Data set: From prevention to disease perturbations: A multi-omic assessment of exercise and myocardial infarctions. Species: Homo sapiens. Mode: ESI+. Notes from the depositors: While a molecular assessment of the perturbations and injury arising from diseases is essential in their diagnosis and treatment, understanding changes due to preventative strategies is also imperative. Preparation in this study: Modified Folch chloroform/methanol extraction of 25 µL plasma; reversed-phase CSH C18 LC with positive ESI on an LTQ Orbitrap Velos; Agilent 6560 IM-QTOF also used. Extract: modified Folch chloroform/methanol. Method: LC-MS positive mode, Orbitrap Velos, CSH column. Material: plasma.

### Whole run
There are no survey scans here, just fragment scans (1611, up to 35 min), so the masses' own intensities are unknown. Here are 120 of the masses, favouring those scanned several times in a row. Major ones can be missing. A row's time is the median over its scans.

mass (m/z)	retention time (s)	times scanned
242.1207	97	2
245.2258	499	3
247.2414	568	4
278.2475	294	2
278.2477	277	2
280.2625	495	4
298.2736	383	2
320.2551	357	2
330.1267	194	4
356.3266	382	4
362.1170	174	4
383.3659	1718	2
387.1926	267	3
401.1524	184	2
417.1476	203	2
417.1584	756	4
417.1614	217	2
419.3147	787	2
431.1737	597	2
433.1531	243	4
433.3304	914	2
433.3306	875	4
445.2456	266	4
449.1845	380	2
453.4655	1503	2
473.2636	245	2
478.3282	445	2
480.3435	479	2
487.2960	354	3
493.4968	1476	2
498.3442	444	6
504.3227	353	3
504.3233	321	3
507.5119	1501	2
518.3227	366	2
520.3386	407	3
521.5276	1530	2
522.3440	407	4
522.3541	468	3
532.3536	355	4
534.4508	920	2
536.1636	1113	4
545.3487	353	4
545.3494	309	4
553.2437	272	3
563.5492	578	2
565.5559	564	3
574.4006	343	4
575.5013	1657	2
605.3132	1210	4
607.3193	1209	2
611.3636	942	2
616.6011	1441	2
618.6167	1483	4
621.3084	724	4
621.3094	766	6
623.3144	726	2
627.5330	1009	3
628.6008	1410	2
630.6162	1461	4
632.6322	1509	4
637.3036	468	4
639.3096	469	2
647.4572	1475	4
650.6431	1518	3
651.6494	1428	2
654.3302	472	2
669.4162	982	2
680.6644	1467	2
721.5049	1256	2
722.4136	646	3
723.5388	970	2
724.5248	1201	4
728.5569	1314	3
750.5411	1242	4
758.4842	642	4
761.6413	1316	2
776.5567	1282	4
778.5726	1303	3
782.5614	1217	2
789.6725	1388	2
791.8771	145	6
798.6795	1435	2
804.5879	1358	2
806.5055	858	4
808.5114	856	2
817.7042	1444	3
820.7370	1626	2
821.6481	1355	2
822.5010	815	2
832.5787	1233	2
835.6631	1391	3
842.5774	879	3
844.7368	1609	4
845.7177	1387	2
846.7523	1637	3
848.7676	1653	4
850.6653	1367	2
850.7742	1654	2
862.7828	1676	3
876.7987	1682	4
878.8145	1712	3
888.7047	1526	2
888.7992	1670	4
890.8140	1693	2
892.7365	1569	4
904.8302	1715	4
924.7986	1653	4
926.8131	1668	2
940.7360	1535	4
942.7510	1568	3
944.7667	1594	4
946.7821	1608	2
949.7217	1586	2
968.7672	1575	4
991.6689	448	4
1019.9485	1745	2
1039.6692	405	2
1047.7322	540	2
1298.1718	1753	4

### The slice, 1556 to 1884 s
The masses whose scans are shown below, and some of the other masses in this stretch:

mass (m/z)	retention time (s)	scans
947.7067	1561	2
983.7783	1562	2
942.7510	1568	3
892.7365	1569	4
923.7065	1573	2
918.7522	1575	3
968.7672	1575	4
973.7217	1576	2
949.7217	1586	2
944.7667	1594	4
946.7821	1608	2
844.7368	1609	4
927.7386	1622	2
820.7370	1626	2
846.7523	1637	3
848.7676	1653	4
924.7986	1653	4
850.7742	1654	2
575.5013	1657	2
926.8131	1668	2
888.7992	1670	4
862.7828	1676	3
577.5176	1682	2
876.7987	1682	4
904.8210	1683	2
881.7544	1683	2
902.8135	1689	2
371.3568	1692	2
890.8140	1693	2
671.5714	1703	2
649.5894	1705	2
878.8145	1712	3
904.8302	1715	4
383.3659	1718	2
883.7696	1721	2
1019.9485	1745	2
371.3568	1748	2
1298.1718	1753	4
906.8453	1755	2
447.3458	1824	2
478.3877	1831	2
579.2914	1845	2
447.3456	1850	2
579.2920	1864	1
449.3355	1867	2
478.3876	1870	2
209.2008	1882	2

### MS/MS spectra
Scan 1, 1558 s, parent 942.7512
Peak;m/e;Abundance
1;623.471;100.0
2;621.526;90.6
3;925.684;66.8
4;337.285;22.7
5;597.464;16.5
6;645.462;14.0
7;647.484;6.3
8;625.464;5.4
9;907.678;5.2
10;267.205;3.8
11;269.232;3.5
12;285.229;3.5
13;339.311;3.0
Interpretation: Best ion formula, uncertain: C61H100NO6+. A better scan would help confirm this. Confidence 0.78.
Fragment ions: 597.464 = C42H61O2+; 621.526 = C42H69O3+; 623.471 = C43H61NO2+•

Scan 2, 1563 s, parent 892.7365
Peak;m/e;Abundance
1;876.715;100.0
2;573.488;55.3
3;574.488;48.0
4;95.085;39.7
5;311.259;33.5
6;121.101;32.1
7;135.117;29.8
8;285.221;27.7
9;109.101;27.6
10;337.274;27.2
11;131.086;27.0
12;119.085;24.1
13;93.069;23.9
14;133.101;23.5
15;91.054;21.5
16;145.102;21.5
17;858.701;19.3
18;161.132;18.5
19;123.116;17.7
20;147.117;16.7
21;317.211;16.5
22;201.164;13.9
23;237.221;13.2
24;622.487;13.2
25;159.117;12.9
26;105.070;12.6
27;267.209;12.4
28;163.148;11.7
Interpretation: The ion is C57H98NO6+. Confidence 0.98. Class: Glycerolipids.
Fragment ions: 91.054 = C7H7+; 93.069 = C7H9+; 95.085 = C7H11+; 105.070 = C8H9+; 109.101 = C8H13+; 119.085 = C9H11+; 121.101 = C9H13+; 123.116 = C9H15+; 131.086 = C10H11+; 133.101 = C10H13+; 135.117 = C10H15+; 145.102 = C11H13+; 147.117 = C11H15+; 159.117 = C12H15+; 161.132 = C12H17+; 163.148 = C12H19+; 201.164 = C15H21+; 237.221 = C16H29O+; 285.221 = C20H29O+; 311.259 = C19H35O3+; 317.211 = C20H29O3+; 337.274 = C21H37O3+; 573.488 = C37H65O4+

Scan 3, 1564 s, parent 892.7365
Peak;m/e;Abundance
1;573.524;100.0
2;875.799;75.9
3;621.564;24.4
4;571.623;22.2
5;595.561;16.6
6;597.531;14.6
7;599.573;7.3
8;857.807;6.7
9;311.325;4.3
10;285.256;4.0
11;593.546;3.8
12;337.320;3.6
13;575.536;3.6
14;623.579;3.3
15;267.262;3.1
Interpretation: Best ion formula, uncertain: C57H98NO6+.

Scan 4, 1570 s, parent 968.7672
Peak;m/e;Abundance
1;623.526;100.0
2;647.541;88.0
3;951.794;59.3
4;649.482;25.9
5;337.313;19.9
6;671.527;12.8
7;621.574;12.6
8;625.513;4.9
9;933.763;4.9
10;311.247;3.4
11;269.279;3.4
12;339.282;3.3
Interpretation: Best ion formula, uncertain: C63H102NO6+. Confidence 0.85.
Fragment ions: 647.541 = C44H71O3+; 649.482 = C42H65O5+; 671.527 = C45H69NO3+•

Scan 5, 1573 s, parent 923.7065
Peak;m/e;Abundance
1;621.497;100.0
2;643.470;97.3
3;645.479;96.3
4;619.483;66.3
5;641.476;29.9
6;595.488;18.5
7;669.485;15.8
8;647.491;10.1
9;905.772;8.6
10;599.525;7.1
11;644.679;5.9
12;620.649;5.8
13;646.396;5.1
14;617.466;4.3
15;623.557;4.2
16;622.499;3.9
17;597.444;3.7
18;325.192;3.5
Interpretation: The ion is C59H96NaO6+. Confidence 0.96. Class: Glycerolipids. Another ion of the same compound would help confirm this.
Fragment ions: 599.525 = C36H71O6+; 617.466 = C43H62NaO+; 619.483 = C43H64NaO+

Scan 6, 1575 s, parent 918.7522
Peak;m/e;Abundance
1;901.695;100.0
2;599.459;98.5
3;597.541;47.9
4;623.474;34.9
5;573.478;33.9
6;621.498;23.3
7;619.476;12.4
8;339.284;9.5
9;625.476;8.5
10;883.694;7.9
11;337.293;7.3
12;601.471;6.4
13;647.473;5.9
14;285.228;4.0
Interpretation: Best ion formula, uncertain: C59H100NO6+.

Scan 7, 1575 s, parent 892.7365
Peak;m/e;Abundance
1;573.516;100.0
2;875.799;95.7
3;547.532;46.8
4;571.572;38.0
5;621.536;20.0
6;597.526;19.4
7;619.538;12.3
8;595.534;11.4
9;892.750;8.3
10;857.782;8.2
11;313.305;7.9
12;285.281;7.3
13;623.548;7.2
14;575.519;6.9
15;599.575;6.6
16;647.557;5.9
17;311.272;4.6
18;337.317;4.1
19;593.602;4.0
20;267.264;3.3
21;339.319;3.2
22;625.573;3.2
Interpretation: Best ion formula, uncertain: C57H98NO6+.

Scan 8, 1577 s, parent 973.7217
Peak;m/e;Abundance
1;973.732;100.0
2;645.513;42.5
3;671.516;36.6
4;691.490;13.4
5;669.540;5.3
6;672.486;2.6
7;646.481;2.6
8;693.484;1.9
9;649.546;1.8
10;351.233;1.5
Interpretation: The ion is C63H98NaO6+. Confidence 0.92. Class: Glycerolipids. A better scan would help confirm this.
Fragment ions: 693.484 = C45H66NaO4+; 973.732 = C63H98NaO6+ precursor

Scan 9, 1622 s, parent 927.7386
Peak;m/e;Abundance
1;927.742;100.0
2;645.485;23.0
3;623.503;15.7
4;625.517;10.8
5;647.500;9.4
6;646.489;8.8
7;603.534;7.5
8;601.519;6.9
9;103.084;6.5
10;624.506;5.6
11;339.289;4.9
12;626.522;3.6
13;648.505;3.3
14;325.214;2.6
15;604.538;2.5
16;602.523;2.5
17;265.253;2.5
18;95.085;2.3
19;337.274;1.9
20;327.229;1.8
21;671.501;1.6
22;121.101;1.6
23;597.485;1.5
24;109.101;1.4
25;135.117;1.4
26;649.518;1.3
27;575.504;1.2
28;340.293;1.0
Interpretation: C59H100NaO6+; most likely C59H100O6 as [M+Na]+. No structure assigned. Confidence 0.94. Class: Glycerolipids.
Fragment ions: 95.085 = C7H11+; 109.101 = C8H13+; 121.101 = C9H13+; 135.117 = C10H15+; 265.253 = C18H33O+; 325.214 = C20H30NaO2+; 327.229 = C20H32NaO2+; 337.274 = C21H37O3+; 339.289 = C21H39O3+; 575.504 = C37H67O4+; 601.519 = C39H69O4+; 647.500 = C41H68NaO4+; 671.501 = C43H68NaO4+; 927.742 = C59H100NaO6+ precursor

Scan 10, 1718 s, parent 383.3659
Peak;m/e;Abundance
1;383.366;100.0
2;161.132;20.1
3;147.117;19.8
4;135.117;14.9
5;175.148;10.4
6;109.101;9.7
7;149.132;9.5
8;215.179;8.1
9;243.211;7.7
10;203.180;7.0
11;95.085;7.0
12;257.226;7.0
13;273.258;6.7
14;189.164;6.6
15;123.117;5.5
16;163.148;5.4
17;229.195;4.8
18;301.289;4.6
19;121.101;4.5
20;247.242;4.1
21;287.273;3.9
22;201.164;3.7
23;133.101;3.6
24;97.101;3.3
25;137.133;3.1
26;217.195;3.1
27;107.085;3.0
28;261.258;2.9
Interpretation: The ion is C28H47+. Confidence 1.00. Class: Steroids and steroid derivatives.
Fragment ions: 95.085 = C7H11+; 97.101 = C7H13+; 107.085 = C8H11+; 109.101 = C8H13+; 121.101 = C9H13+; 123.117 = C9H15+; 133.101 = C10H13+; 135.117 = C10H15+; 137.133 = C10H17+; 147.117 = C11H15+; 149.132 = C11H17+; 161.132 = C12H17+; 163.148 = C12H19+; 175.148 = C13H19+; 189.164 = C14H21+; 201.164 = C15H21+; 203.180 = C15H23+; 215.179 = C16H23+; 217.195 = C16H25+; 229.195 = C17H25+; 243.211 = C18H27+; 247.242 = C18H31+; 257.226 = C19H29+; 261.258 = C19H33+; 273.258 = C20H33+; 287.273 = C21H35+ (loss of C7H12); 301.289 = C22H37+ (loss of C6H10); 383.366 = C28H47+ precursor

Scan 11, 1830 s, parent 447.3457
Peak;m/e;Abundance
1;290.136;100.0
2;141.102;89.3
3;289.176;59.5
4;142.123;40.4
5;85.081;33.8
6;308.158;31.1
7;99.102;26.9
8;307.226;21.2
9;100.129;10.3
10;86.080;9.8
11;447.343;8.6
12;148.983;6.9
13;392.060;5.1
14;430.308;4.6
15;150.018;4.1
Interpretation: Best ion formula, uncertain: C28H47O4+. A better scan would help confirm this. Some main peaks are unassigned, so the spectrum may be mixed.

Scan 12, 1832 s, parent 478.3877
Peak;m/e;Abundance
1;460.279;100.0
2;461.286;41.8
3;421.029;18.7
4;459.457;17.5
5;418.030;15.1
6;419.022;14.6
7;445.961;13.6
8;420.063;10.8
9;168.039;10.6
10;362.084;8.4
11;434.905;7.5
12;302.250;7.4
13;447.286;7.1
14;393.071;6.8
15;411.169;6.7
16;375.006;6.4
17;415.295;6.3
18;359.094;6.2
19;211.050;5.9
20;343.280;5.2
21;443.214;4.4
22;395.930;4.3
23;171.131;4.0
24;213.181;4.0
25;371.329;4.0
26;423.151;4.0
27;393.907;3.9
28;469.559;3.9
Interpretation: Best ion formula, uncertain: C29H52NO4+. Some main peaks are unassigned, so the spectrum may be mixed.

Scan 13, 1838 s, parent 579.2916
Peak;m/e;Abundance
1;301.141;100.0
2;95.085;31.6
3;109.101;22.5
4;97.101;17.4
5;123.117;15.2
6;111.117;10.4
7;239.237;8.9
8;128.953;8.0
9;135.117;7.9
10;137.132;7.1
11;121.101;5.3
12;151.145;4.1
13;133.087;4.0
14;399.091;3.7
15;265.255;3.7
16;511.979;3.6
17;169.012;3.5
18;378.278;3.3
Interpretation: Best ion formula, uncertain: C32H44NaO8+. Confidence 0.59.
Fragment ions: 95.085 = C7H11+; 97.101 = C7H13+; 109.101 = C8H13+; 111.117 = C8H15+; 121.101 = C9H13+; 123.117 = C9H15+; 135.117 = C10H15+; 137.132 = C10H17+; 239.237 = C16H31O+; 301.141 = C16H22NaO4+

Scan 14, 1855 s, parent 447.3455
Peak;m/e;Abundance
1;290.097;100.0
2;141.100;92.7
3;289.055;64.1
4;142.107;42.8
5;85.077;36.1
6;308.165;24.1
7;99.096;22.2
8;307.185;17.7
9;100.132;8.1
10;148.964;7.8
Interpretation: Best ion formula, uncertain: C28H47O4+. A better scan would help confirm this. Some main peaks are unassigned, so the spectrum may be mixed.

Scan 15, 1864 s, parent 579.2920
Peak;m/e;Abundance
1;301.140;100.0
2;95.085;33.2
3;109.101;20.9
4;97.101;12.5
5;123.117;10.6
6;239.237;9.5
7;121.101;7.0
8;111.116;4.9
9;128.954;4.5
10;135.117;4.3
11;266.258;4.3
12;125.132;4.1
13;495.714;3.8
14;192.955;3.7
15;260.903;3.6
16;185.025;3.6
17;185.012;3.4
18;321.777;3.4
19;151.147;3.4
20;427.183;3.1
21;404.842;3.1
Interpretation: Best ion formula, uncertain: C32H44NaO8+. Confidence 0.59.
Fragment ions: 95.085 = C7H11+; 97.101 = C7H13+; 109.101 = C8H13+; 111.116 = C8H15+; 121.101 = C9H13+; 123.117 = C9H15+; 125.132 = C9H17+; 135.117 = C10H15+; 239.237 = C16H31O+; 301.140 = C16H22NaO4+

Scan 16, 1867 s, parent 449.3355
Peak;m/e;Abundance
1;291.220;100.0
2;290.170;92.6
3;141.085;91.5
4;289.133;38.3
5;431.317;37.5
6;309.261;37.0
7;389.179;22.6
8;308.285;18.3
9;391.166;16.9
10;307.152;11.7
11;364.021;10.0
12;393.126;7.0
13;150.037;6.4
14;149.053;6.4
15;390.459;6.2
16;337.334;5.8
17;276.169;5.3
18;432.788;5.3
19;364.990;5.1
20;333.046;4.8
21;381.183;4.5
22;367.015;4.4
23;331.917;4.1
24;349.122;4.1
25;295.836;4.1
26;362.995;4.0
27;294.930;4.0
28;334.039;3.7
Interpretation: Best ion formula, uncertain: C26H45N2O4+. A better scan would help confirm this. Some main peaks are unassigned, so the spectrum may be mixed.

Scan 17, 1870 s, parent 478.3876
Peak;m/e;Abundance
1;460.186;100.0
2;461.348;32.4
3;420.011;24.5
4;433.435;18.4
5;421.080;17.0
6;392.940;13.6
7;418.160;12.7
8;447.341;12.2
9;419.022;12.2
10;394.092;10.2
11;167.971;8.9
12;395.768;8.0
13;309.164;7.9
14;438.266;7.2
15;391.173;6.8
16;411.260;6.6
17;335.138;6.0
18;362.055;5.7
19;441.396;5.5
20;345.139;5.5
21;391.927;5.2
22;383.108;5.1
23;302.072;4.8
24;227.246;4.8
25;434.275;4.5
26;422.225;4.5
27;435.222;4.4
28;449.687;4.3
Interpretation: Best ion formula, uncertain: C29H52NO4+. Some main peaks are unassigned, so the spectrum may be mixed.

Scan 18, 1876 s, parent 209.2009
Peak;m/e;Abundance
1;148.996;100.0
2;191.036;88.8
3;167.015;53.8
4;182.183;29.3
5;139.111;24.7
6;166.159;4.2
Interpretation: Reads as siloxane background ion. A better scan would help confirm this. Confidence 0.87.

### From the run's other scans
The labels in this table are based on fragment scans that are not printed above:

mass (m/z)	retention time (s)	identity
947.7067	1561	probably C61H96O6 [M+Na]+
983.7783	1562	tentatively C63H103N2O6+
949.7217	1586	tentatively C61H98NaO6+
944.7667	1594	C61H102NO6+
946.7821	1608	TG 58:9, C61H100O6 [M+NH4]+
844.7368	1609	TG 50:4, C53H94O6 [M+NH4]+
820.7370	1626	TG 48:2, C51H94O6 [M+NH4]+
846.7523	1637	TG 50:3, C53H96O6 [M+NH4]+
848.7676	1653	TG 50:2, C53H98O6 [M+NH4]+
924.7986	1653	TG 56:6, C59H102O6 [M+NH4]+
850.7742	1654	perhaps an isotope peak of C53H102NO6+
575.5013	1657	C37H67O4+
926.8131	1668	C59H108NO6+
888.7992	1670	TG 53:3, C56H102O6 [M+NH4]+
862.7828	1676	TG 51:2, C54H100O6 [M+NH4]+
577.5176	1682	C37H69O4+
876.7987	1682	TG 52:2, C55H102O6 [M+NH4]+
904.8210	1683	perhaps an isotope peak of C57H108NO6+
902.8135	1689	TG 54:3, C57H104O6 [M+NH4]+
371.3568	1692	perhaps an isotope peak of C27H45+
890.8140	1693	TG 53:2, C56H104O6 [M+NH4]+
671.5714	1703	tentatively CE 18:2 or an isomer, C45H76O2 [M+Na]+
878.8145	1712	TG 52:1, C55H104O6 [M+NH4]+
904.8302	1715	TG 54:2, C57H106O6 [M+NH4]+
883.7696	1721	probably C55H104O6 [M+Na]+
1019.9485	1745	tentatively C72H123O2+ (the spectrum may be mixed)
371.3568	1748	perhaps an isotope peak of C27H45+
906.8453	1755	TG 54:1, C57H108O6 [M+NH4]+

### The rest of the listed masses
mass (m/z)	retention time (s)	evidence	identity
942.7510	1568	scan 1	tentatively C61H100NO6+
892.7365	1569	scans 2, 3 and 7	C57H98NO6+
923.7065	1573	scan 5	probably C59H96NaO6+
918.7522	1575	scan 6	tentatively C59H100NO6+
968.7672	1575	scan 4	tentatively C63H102NO6+
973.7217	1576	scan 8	probably C63H98NaO6+
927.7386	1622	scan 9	probably C59H100O6 [M+Na]+
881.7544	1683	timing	probably [M+Na]+ of the molecule that gives 876.7987 (TG 52:2)
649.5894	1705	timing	probably [M+H]+ of the molecule that gives 671.5714 (tentatively CE 18:2 or an isomer)
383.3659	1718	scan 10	C28H47+
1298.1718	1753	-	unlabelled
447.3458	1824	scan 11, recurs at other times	tentatively C28H47O4+ (the spectrum may be mixed) (perhaps background, or a peak's tail)
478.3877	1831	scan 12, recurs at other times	tentatively C29H52NO4+ (the spectrum may be mixed) (perhaps background, or a peak's tail)
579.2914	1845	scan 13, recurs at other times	tentatively C32H44NaO8+ (perhaps background, or a peak's tail)
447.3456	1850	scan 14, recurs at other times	tentatively C28H47O4+ (the spectrum may be mixed) (perhaps background, or a peak's tail)
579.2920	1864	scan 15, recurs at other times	tentatively C32H44NaO8+ (perhaps background, or a peak's tail)
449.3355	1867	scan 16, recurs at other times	tentatively C26H45N2O4+ (the spectrum may be mixed) (perhaps background, or a peak's tail)
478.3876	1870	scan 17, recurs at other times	tentatively C29H52NO4+ (the spectrum may be mixed) (perhaps background, or a peak's tail)
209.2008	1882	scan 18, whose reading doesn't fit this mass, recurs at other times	unlabelled (perhaps background, or a peak's tail)

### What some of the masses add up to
- At 1682 s, 2 masses probably come from one molecule, TG 52:2 (C55H102O6): 876.7987 [M+NH4]+ and 881.7544 [M+Na]+.
- At 1703 s, 2 masses probably come from one molecule, tentatively CE 18:2 or an isomer (C45H76O2): 671.5714 [M+Na]+ and 649.5894 [M+H]+.